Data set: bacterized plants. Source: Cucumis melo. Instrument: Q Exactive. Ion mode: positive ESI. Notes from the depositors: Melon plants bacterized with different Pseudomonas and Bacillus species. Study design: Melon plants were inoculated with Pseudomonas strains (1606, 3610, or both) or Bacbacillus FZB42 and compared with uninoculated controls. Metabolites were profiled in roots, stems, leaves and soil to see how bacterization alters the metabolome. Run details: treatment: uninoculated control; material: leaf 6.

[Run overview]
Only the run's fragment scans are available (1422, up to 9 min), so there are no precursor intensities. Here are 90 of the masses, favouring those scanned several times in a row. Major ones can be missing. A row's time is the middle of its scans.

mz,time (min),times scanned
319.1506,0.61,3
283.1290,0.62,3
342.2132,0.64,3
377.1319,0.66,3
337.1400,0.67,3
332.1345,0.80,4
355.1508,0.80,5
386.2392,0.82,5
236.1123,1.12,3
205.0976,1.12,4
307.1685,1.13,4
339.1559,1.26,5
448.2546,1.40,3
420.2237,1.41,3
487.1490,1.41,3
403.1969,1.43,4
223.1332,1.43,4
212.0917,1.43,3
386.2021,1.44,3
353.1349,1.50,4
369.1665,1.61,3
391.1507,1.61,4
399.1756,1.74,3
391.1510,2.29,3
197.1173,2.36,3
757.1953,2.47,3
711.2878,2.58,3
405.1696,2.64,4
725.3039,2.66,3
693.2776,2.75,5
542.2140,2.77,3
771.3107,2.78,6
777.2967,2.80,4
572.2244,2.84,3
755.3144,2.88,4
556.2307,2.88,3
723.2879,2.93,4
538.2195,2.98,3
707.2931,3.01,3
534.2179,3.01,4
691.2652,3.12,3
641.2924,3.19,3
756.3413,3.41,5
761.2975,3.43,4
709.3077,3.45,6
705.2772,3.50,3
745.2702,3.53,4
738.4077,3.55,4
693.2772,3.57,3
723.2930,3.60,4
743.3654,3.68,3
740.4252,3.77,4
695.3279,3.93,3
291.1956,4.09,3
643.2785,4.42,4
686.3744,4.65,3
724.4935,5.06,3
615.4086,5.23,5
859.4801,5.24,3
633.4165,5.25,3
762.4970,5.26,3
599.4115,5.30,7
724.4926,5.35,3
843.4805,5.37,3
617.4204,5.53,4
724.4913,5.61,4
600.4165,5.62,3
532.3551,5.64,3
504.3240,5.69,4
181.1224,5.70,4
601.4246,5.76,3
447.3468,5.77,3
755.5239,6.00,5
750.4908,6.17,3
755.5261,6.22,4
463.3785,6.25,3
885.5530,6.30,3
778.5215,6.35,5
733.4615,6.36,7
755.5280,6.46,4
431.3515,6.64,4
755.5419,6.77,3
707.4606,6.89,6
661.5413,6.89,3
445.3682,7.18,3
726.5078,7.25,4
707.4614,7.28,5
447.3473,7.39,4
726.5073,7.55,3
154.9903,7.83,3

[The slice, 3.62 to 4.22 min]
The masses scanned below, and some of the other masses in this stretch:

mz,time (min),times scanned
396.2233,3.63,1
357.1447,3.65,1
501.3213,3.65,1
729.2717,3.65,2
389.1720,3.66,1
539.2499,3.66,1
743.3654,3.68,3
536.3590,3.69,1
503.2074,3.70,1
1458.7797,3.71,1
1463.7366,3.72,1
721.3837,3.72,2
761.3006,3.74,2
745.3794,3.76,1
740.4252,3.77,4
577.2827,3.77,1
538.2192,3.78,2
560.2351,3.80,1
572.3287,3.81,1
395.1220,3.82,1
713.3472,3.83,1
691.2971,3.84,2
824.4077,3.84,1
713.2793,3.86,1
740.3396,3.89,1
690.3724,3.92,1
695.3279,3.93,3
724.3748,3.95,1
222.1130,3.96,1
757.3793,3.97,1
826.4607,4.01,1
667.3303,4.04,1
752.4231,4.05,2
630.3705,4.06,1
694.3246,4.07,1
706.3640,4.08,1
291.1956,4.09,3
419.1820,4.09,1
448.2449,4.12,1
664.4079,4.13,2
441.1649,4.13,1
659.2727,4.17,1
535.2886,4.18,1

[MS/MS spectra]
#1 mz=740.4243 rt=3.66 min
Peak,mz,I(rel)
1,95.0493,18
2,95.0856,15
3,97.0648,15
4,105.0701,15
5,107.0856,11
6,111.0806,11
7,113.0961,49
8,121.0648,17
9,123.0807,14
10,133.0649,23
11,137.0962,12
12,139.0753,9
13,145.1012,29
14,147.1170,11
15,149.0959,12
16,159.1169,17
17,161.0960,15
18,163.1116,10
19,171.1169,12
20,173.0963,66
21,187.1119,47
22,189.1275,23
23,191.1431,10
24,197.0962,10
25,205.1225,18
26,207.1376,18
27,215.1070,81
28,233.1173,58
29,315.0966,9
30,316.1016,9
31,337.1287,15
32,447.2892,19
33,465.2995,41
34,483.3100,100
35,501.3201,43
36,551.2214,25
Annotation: Likely Arvenin II, CC(=O)OC(C)(C)CCC(=O)C(C)(O)C1C(O)CC2(C)C3CC=C4C(CC(OC5OC(CO)C(O)C(O)C5O)C(=O)C4(C)C)C3(C)C(=O)CC12C or a close isomer (C38H58O13, [M+NH4]+). Estimated probability 0.86. Likely class: Steroids and steroid derivatives.
Fragment ions:
- 501.3201 C30H45O6+
- 483.3100 C30H43O5+
- 337.1287 C17H21O7+
- 316.1016 C13H18NO8+
- 233.1173 C14H17O3+
- 215.1070 C14H15O2+
- 207.1376 C13H19O2+
- 205.1225 C13H17O2+
- 197.0962 C14H13O+
- 191.1431 C13H19O+
- 189.1275 C13H17O+
- 187.1119 C13H15O+
- 173.0963 C12H13O+
- 171.1169 C13H15+
- 163.1116 C11H15O+
- 161.0960 C11H13O+
- 159.1169 C12H15+
- 149.0959 C10H13O+
- 147.1170 C11H15+
- 145.1012 C11H13+
- 139.0753 C8H11O2+
- 137.0962 C9H13O+
- 133.0649 C9H9O+
- 123.0807 C8H11O+
- 121.0648 C8H9O+
- 113.0961 C7H13O+
- 111.0806 C7H11O+
- 107.0856 C8H11+
- 105.0701 C8H9+
- 97.0648 C6H9O+
- 95.0856 C7H11+
- 95.0493 C6H7O+

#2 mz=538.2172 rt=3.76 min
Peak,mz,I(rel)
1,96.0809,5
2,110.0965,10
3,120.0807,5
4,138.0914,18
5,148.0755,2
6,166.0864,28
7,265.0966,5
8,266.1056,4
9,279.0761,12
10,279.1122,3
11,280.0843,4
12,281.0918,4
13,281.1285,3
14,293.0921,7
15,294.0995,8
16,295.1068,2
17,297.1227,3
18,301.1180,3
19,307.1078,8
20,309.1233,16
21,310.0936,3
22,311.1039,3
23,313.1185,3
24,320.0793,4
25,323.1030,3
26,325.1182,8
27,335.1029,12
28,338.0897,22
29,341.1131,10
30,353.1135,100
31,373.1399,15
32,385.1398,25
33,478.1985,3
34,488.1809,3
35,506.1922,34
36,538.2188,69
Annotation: Likely formula C28H31N3O8 ([M+H]+, ion C28H32N3O8+). Estimated probability 0.82.
Fragment ions:
- 538.2188 C28H32N3O8+ (precursor)
- 506.1922 C27H28N3O7+ (loss of CH4O)
- 385.1398 C20H21N2O6+ (loss of C8H11NO2)
- 373.1399 C19H21N2O6+ (loss of C9H11NO2)
- 353.1135 C19H17N2O5+ (loss of C9H15NO3)
- 341.1131 C18H17N2O5+ (loss of C10H15NO3)
- 338.0897 C18H14N2O5+•
- 335.1029 C19H15N2O4+
- 325.1182 C18H17N2O4+
- 309.1233 C18H17N2O3+
- 307.1078 C18H15N2O3+
- 293.0921 C17H13N2O3+
- 279.0761 C16H11N2O3+
- 265.0966 C16H13N2O2+
- 166.0864 C9H12NO2+
- 138.0914 C8H12NO+
- 120.0807 C8H10N+
- 110.0965 C7H12N+
- 96.0809 C6H10N+

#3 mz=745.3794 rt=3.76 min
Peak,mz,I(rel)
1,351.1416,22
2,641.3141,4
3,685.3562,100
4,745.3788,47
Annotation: Comes out with scan 1, and the two masses fit one molecule, C38H58O13, as [M+NH4]+ there and [M+Na]+ here. Tentatively Arvenin II, CC(=O)OC(C)(C)CCC(=O)C(C)(O)C1C(O)CC2(C)C3CC=C4C(CC(OC5OC(CO)C(O)C(O)C5O)C(=O)C4(C)C)C3(C)C(=O)CC12C or a related isomer (C38H58O13, [M+Na]+). A better scan would help confirm this. Estimated probability 0.67.
Possible structures for C38H58O13 [M+Na]+ (probability):
- Arvenin II, CC(=O)OC(C)(C)CCC(=O)C(C)(O)C1C(O)CC2(C)C3CC=C4C(CC(OC5OC(CO)C(O)C(O)C5O)C(=O)C4(C)C)C3(C)C(=O)CC12C, p=0.42
- other, p=0.58
Fragment ions:
- 745.3788 C38H58NaO13+ (precursor)
- 685.3562 C36H54NaO11+ (loss of C2H4O2)
- 351.1416 C16H24NaO7+

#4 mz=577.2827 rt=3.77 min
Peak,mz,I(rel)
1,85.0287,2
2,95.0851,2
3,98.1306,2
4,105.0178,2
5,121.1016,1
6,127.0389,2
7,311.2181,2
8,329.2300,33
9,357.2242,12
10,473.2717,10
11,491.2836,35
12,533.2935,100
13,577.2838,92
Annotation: Likely formula C25H46O13 ([M+Na]+, ion C25H46NaO13+). Estimated probability 0.76.
Fragment ions:
- 577.2838 C25H46NaO13+ (precursor)
- 533.2935 C24H46NaO11+ (loss of CO2)
- 491.2836 C22H44NaO10+ (loss of C3H2O3)
- 473.2717 C22H42NaO9+ (loss of C3H4O4)
- 357.2242 C17H34NaO6+
- 329.2300 C16H34NaO5+

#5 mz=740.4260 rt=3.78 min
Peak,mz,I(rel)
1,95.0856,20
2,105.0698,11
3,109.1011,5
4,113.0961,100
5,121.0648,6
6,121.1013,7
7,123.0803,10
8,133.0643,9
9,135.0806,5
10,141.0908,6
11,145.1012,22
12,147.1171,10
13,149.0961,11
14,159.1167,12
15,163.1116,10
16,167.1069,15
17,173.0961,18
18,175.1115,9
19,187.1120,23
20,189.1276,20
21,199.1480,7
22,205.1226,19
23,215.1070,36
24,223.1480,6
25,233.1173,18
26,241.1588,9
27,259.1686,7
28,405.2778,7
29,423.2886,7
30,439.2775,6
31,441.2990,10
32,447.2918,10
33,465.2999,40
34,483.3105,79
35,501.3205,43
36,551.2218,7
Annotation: Likely formula C38H58O13 ([M+NH4]+, ion C38H62NO13+). A better scan would help confirm this. Estimated probability 0.85.
Possible structures for C38H58O13 [M+NH4]+ (probability):
- Arvenin II, CC(=O)OC(C)(C)CCC(=O)C(C)(O)C1C(O)CC2(C)C3CC=C4C(CC(OC5OC(CO)C(O)C(O)C5O)C(=O)C4(C)C)C3(C)C(=O)CC12C, p=0.21
- other, p=0.79
Fragment ions:
- 501.3205 C30H45O6+
- 483.3105 C30H43O5+
- 441.2990 C28H41O4+
- 423.2886 C28H39O3+
- 405.2778 C28H37O2+
- 259.1686 C17H23O2+
- 241.1588 C17H21O+
- 233.1173 C14H17O3+
- 223.1480 C17H19+
- 215.1070 C14H15O2+
- 205.1226 C13H17O2+
- 199.1480 C15H19+
- 189.1276 C13H17O+
- 187.1120 C13H15O+
- 175.1115 C12H15O+
- 173.0961 C12H13O+
- 167.1069 C10H15O2+
- 163.1116 C11H15O+
- 159.1167 C12H15+
- 149.0961 C10H13O+
- 147.1171 C11H15+
- 145.1012 C11H13+
- 141.0908 C8H13O2+
- 135.0806 C9H11O+
- 133.0643 C9H9O+
- 123.0803 C8H11O+
- 121.1013 C9H13+
- 121.0648 C8H9O+
- 113.0961 C7H13O+
- 109.1011 C8H13+
- 105.0698 C8H9+
- 95.0856 C7H11+

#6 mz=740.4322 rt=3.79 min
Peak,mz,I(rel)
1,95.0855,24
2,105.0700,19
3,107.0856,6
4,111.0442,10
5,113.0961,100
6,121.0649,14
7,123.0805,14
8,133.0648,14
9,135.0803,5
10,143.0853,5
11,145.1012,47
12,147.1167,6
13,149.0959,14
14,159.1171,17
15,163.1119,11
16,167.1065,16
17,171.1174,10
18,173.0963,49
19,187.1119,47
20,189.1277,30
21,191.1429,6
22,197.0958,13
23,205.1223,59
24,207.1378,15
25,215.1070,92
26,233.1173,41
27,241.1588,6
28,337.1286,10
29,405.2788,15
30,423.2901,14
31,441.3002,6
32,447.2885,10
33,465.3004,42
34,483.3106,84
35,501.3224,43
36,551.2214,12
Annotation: By mass alone: 171.1174 C13H15+, 163.1119 C11H15O+, 159.1171 C12H15+, 147.1167 C11H15+, 145.1012 C11H13+, 143.0853 C11H11+, 135.0803 C9H11O+, 123.0805 C8H11O+, 121.0649 C8H9O+, 113.0961 C7H13O+, 111.0442 C6H7O2+, 107.0856 C8H11+, 105.0700 C8H9+, 95.0855 C7H11+. Formula candidates: C49H58NO5+, score 0.31.

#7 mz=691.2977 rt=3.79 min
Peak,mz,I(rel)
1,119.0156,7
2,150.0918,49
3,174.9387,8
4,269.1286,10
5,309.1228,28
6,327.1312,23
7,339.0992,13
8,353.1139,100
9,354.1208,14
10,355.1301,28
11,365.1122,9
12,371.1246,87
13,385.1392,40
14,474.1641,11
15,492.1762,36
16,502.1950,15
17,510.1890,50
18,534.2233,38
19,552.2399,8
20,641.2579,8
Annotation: By mass alone: 150.0918 C9H12NO+. Formula candidates: C37H47N4O5S2+, score 0.16.

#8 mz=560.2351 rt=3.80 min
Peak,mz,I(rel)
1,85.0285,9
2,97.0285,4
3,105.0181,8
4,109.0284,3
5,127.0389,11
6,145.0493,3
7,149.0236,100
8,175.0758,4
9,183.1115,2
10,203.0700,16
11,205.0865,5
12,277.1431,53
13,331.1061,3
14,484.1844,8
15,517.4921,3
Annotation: Likely formula C25H34O13 ([M+NH4]+, ion C25H38NO13+). Estimated probability 0.94.
Fragment ions:
- 277.1431 C16H21O4+
- 205.0865 C12H13O3+
- 203.0700 C12H11O3+
- 149.0236 C8H5O3+
- 127.0389 C6H7O3+
- 105.0181 C3H5O4+
- 85.0285 C4H5O2+

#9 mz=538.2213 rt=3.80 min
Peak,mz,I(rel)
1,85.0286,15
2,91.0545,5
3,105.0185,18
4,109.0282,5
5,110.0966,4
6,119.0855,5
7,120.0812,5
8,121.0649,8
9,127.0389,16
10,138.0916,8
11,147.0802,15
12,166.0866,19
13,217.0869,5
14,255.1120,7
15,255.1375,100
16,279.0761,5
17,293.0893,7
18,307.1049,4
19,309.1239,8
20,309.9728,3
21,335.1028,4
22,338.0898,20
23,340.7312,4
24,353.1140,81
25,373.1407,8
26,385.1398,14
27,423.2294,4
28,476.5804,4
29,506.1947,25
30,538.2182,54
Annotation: Likely formula C28H31N3O8 ([M+H]+, ion C28H32N3O8+). Estimated probability 0.76. Likely class: Tetrapyrroles and derivatives. A better scan would help confirm this.
Fragment ions:
- 538.2182 C28H32N3O8+ (precursor)
- 506.1947 C27H28N3O7+ (loss of CH4O)
- 385.1398 C20H21N2O6+ (loss of C8H11NO2)
- 373.1407 C19H21N2O6+ (loss of C9H11NO2)
- 353.1140 C19H17N2O5+ (loss of C9H15NO3)
- 338.0898 C18H14N2O5+•
- 335.1028 C19H15N2O4+
- 309.1239 C18H17N2O3+
- 279.0761 C16H11N2O3+
- 255.1375 C17H19O2+
- 255.1120 C15H15N2O2+
- 217.0869 C13H13O3+
- 166.0866 C9H12NO2+
- 147.0802 C10H11O+
- 138.0916 C8H12NO+
- 127.0389 C6H7O3+
- 121.0649 C8H9O+
- 120.0812 C8H10N+
- 119.0855 C9H11+
- 109.0282 C6H5O2+
- 105.0185 C3H5O4+
- 91.0545 C7H7+
- 85.0286 C4H5O2+

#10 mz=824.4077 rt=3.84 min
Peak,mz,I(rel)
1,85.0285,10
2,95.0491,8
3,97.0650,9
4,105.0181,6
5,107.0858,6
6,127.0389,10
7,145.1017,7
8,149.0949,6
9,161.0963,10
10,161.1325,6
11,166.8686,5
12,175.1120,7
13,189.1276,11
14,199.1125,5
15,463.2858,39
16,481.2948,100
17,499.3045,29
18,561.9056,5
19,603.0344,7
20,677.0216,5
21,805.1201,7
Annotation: Likely formula C41H58O16 ([M+NH4]+, ion C41H62NO16+). Estimated probability 0.95.
Possible structures for C41H58O16 [M+NH4]+ (probability):
- CC(=O)OC(C)(C)C=CC(=O)C(C)(O)C1C(O)CC2(C)C3CC=C4C(CC(OC5OC(COC(=O)CC(=O)O)C(O)C(O)C5O)C(=O)C4(C)C)C3(C)C(=O)CC12C (in silico), p=0.21
- other, p=0.79
Fragment ions:
- 499.3045 C30H43O6+
- 481.2948 C30H41O5+
- 463.2858 C30H39O4+
- 199.1125 C14H15O+
- 189.1276 C13H17O+
- 175.1120 C12H15O+
- 161.1325 C12H17+
- 161.0963 C11H13O+
- 145.1017 C11H13+
- 127.0389 C6H7O3+
- 107.0858 C8H11+
- 105.0181 C3H5O4+
- 97.0650 C6H9O+
- 95.0491 C6H7O+
- 85.0285 C4H5O2+

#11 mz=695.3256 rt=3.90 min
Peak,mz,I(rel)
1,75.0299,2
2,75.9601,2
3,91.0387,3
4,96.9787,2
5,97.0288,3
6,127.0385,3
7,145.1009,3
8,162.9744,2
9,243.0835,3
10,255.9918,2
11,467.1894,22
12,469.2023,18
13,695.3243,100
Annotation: Best ion formula, uncertain: C33H52NaO14+. Estimated probability 0.51.
Fragment ions:
- 695.3243 C33H52NaO14+ (precursor)
- 243.0835 C9H16NaO6+
- 145.1009 C11H13+
- 127.0385 C6H7O3+
- 97.0288 C5H5O2+
- 91.0387 C3H7O3+

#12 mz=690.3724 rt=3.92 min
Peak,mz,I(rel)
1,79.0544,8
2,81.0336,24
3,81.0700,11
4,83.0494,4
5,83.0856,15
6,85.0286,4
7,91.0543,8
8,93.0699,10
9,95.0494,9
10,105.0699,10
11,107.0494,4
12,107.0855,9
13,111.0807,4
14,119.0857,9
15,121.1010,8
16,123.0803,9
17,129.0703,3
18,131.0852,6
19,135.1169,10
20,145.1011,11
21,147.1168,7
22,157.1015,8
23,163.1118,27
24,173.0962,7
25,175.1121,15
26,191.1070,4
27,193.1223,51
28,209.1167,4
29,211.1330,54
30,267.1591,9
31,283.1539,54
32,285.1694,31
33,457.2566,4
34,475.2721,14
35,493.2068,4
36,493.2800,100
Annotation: A weak lead: MGDG 24:5;O4, C33H52O14, [M+NH4]+. Estimated probability 0.51.
Fragment ions:
- 493.2800 C27H41O8+ (loss of C6H15NO6)
- 285.1694 C15H25O5+
- 283.1539 C15H23O5+
- 267.1591 C15H23O4+
- 211.1330 C12H19O3+
- 209.1167 C12H17O3+
- 193.1223 C12H17O2+
- 175.1121 C12H15O+
- 173.0962 C12H13O+
- 163.1118 C11H15O+
- 157.1015 C12H13+
- 147.1168 C11H15+
- 145.1011 C11H13+
- 135.1169 C10H15+
- 131.0852 C10H11+
- 123.0803 C8H11O+
- 121.1010 C9H13+
- 119.0857 C9H11+
- 111.0807 C7H11O+
- 107.0855 C8H11+
- 105.0699 C8H9+
- 95.0494 C6H7O+
- 93.0699 C7H9+
- 91.0543 C7H7+
- 83.0856 C6H11+
- 81.0700 C6H9+
- 81.0336 C5H5O+
- 79.0544 C6H7+

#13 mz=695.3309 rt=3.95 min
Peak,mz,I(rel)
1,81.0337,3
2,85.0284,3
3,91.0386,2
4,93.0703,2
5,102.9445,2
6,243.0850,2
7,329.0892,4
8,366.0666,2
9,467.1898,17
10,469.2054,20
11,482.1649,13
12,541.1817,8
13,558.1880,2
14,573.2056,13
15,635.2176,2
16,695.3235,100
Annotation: Comes out with scan 12, and the two masses fit one molecule, C33H52O14, as [M+NH4]+ there and [M+Na]+ here. Without that clue: By mass alone: 93.0703 C7H9+, 91.0386 C3H7O3+, 85.0284 C4H5O2+, 81.0337 C5H5O+.

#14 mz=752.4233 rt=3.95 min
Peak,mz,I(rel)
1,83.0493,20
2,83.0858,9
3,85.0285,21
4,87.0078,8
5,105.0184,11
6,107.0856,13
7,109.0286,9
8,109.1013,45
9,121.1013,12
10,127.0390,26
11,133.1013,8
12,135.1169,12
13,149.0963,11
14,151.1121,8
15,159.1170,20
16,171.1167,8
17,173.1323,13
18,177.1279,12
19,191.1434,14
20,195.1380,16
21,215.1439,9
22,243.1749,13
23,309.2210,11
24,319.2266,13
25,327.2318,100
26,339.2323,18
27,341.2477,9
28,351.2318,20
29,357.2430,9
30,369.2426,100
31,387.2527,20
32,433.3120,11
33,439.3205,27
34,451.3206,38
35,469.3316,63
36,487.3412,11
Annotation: Likely formula C39H58O13 ([M+NH4]+, ion C39H62NO13+). A better scan would help confirm this. Estimated probability 0.73.
Fragment ions:
- 487.3412 C30H47O5+
- 469.3316 C30H45O4+
- 451.3206 C30H43O3+
- 439.3205 C29H43O3+
- 433.3120 C30H41O2+
- 387.2527 C24H35O4+
- 369.2426 C24H33O3+
- 357.2430 C23H33O3+
- 351.2318 C24H31O2+
- 341.2477 C23H33O2+
- 339.2323 C23H31O2+
- 327.2318 C22H31O2+
- 319.2266 C20H31O3+
- 309.2210 C22H29O+
- 243.1749 C17H23O+
- 215.1439 C15H19O+
- 195.1380 C12H19O2+
- 191.1434 C13H19O+
- 177.1279 C12H17O+
- 173.1323 C13H17+
- 171.1167 C13H15+
- 159.1170 C12H15+
- 151.1121 C10H15O+
- 149.0963 C10H13O+
- 135.1169 C10H15+
- 133.1013 C10H13+
- 127.0390 C6H7O3+
- 121.1013 C9H13+
- 109.1013 C8H13+
- 109.0286 C6H5O2+
- 107.0856 C8H11+
- 105.0184 C3H5O4+
- 87.0078 C3H3O3+
- 85.0285 C4H5O2+
- 83.0858 C6H11+
- 83.0493 C5H7O+

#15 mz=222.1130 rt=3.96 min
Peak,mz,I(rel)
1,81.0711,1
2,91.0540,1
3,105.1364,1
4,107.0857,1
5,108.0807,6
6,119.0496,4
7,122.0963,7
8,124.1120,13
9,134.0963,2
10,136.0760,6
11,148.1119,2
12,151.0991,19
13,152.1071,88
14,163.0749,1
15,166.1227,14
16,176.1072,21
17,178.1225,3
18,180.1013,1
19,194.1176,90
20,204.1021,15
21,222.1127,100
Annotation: Likely formula C12H15NO3 ([M+H]+, ion C12H16NO3+). Estimated probability 0.91.
Fragment ions:
- 222.1127 C12H16NO3+ (precursor)
- 204.1021 C12H14NO2+ (loss of H2O)
- 194.1176 C11H16NO2+ (loss of CO)
- 176.1072 C11H14NO+ (loss of CH2O2)
- 166.1227 C10H16NO+ (loss of C2O2)
- 152.1071 C9H14NO+ (loss of C3H2O2)
- 151.0991 C9H13NO+•
- 136.0760 C8H10NO+ (loss of C4H6O2)
- 124.1120 C8H14N+ (loss of C4H2O3)
- 122.0963 C8H12N+ (loss of C4H4O3)
- 119.0496 C8H7O+ (loss of C4H9NO2)
- 108.0807 C7H10N+ (loss of C5H6O3)

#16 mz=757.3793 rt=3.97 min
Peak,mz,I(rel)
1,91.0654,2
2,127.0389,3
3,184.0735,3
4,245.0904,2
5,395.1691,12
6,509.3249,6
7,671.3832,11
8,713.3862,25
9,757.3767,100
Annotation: Elutes with scan 14, and the two masses fit one molecule, C39H58O13, as [M+NH4]+ there and [M+Na]+ here. That would make the ion C39H58NaO13+.
Fragment ions:
- 757.3767 C39H58NaO13+ (precursor)
- 713.3862 C38H58NaO11+ (loss of CO2)
- 127.0389 C6H7O3+

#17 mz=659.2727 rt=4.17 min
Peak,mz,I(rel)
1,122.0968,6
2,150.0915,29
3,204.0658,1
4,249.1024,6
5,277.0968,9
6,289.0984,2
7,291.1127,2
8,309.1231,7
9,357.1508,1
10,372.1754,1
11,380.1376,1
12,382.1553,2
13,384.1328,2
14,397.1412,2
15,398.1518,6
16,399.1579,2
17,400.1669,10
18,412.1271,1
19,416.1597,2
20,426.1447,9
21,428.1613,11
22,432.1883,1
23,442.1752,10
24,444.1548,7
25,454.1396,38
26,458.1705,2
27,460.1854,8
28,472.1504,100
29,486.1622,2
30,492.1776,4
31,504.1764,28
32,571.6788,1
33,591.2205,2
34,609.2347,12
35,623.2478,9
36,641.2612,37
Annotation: Likely formula C35H38N4O9 ([M+H]+, ion C35H39N4O9+). Estimated probability 1.00.
Fragment ions:
- 641.2612 C35H37N4O8+ (loss of H2O)
- 623.2478 C35H35N4O7+ (loss of 2 H2O)
- 609.2347 C34H33N4O7+
- 504.1764 C27H26N3O7+ (loss of C8H13NO2)
- 492.1776 C26H26N3O7+ (loss of C9H13NO2)
- 472.1504 C26H22N3O6+ (loss of C9H17NO3)
- 460.1854 C26H26N3O5+ (loss of C9H13NO4)
- 454.1396 C26H20N3O5+
- 444.1548 C25H22N3O5+
- 442.1752 C26H24N3O4+
- 428.1613 C25H22N3O4+
- 426.1447 C25H20N3O4+
- 309.1231 C18H17N2O3+
- 277.0968 C17H13N2O2+
- 249.1024 C16H13N2O+
- 150.0915 C9H12NO+
- 122.0968 C8H12N+

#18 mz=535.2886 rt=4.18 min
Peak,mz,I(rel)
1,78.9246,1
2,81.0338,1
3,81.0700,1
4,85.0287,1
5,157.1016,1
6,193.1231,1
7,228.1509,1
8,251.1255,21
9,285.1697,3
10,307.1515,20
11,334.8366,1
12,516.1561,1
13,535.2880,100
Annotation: Likely formula C27H44O9 ([M+Na]+, ion C27H44NaO9+). Estimated probability 0.97.
Fragment ions:
- 535.2880 C27H44NaO9+ (precursor)
- 307.1515 C15H24NaO5+
- 285.1697 C15H25O5+
- 251.1255 C12H20NaO4+
- 193.1231 C12H17O2+
- 85.0287 C4H5O2+
- 81.0700 C6H9+
- 81.0338 C5H5O+

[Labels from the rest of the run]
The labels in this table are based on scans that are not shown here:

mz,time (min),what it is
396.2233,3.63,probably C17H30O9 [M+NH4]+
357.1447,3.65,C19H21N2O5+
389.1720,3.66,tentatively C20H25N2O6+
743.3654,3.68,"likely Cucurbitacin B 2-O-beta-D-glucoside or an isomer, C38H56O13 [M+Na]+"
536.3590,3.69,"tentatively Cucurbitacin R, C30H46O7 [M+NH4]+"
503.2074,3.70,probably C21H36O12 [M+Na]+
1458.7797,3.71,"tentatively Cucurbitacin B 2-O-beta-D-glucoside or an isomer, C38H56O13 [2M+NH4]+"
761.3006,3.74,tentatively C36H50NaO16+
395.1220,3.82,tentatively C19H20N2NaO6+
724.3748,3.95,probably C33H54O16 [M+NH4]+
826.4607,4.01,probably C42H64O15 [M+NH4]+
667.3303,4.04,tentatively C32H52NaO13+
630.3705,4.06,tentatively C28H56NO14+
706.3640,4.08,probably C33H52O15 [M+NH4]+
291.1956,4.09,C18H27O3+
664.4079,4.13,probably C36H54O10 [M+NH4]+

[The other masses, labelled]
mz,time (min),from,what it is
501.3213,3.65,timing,probably [M+H-H2O]+ of the molecule that gives 536.3590 (tentatively Cucurbitacin R)
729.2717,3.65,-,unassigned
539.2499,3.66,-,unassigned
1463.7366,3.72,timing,probably [2M+Na]+ of the molecule that gives 743.3654 (likely Cucurbitacin B 2-O-beta-D-glucoside or an isomer)
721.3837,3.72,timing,probably [M+H]+ of the molecule that gives 743.3654 (likely Cucurbitacin B 2-O-beta-D-glucoside or an isomer)
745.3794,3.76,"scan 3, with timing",probably [M+Na]+ of the molecule that gives 740.4252 (likely Arvenin II or an isomer)
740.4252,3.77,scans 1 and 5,"likely Arvenin II or an isomer, C38H58O13 [M+NH4]+"
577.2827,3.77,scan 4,probably C25H46O13 [M+Na]+
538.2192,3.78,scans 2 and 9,probably C28H31N3O8 [M+H]+
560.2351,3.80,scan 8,probably C25H34O13 [M+NH4]+
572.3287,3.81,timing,probably [M+NH4]+ of the molecule that gives 577.2827 (C25H46O13)
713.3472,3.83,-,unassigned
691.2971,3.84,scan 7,unassigned
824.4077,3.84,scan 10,probably C41H58O16 [M+NH4]+
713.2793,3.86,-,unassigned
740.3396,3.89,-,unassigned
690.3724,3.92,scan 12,"tentatively MGDG 24:5;O4, C33H52O14 [M+NH4]+"
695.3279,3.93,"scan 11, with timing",probably [M+Na]+ of the molecule that gives 690.3724 (tentatively MGDG 24:5;O4)
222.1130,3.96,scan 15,probably C12H15NO3 [M+H]+
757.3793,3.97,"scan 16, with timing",probably [M+Na]+ of the molecule that gives 752.4231 (C39H58O13)
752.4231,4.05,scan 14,probably C39H58O13 [M+NH4]+
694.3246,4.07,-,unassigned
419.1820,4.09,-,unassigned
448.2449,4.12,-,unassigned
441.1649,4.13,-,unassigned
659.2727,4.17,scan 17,probably C35H38N4O9 [M+H]+
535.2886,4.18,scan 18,probably C27H44O9 [M+Na]+

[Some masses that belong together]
- At 3.68 min, 3 masses probably come from one molecule, likely Cucurbitacin B 2-O-beta-D-glucoside or an isomer (C38H56O13): 743.3654 [M+Na]+, 721.3837 [M+H]+ and 1463.7366 [2M+Na]+.
- At 3.69 min, 2 masses probably come from one molecule, tentatively Cucurbitacin R (C30H46O7): 536.3590 [M+NH4]+ and 501.3213 [M+H-H2O]+.
- At 3.77 min, 2 masses probably come from one molecule, likely Arvenin II or an isomer (C38H58O13): 740.4252 [M+NH4]+ and 745.3794 [M+Na]+.
- At 3.77 min, 2 masses probably come from one molecule, C25H46O13: 577.2827 [M+Na]+ and 572.3287 [M+NH4]+.
- At 3.92 min, 2 masses probably come from one molecule, tentatively MGDG 24:5;O4 (C33H52O14): 690.3724 [M+NH4]+ and 695.3279 [M+Na]+.
- At 4.05 min, 2 masses probably come from one molecule, C39H58O13: 752.4231 [M+NH4]+ and 757.3793 [M+Na]+.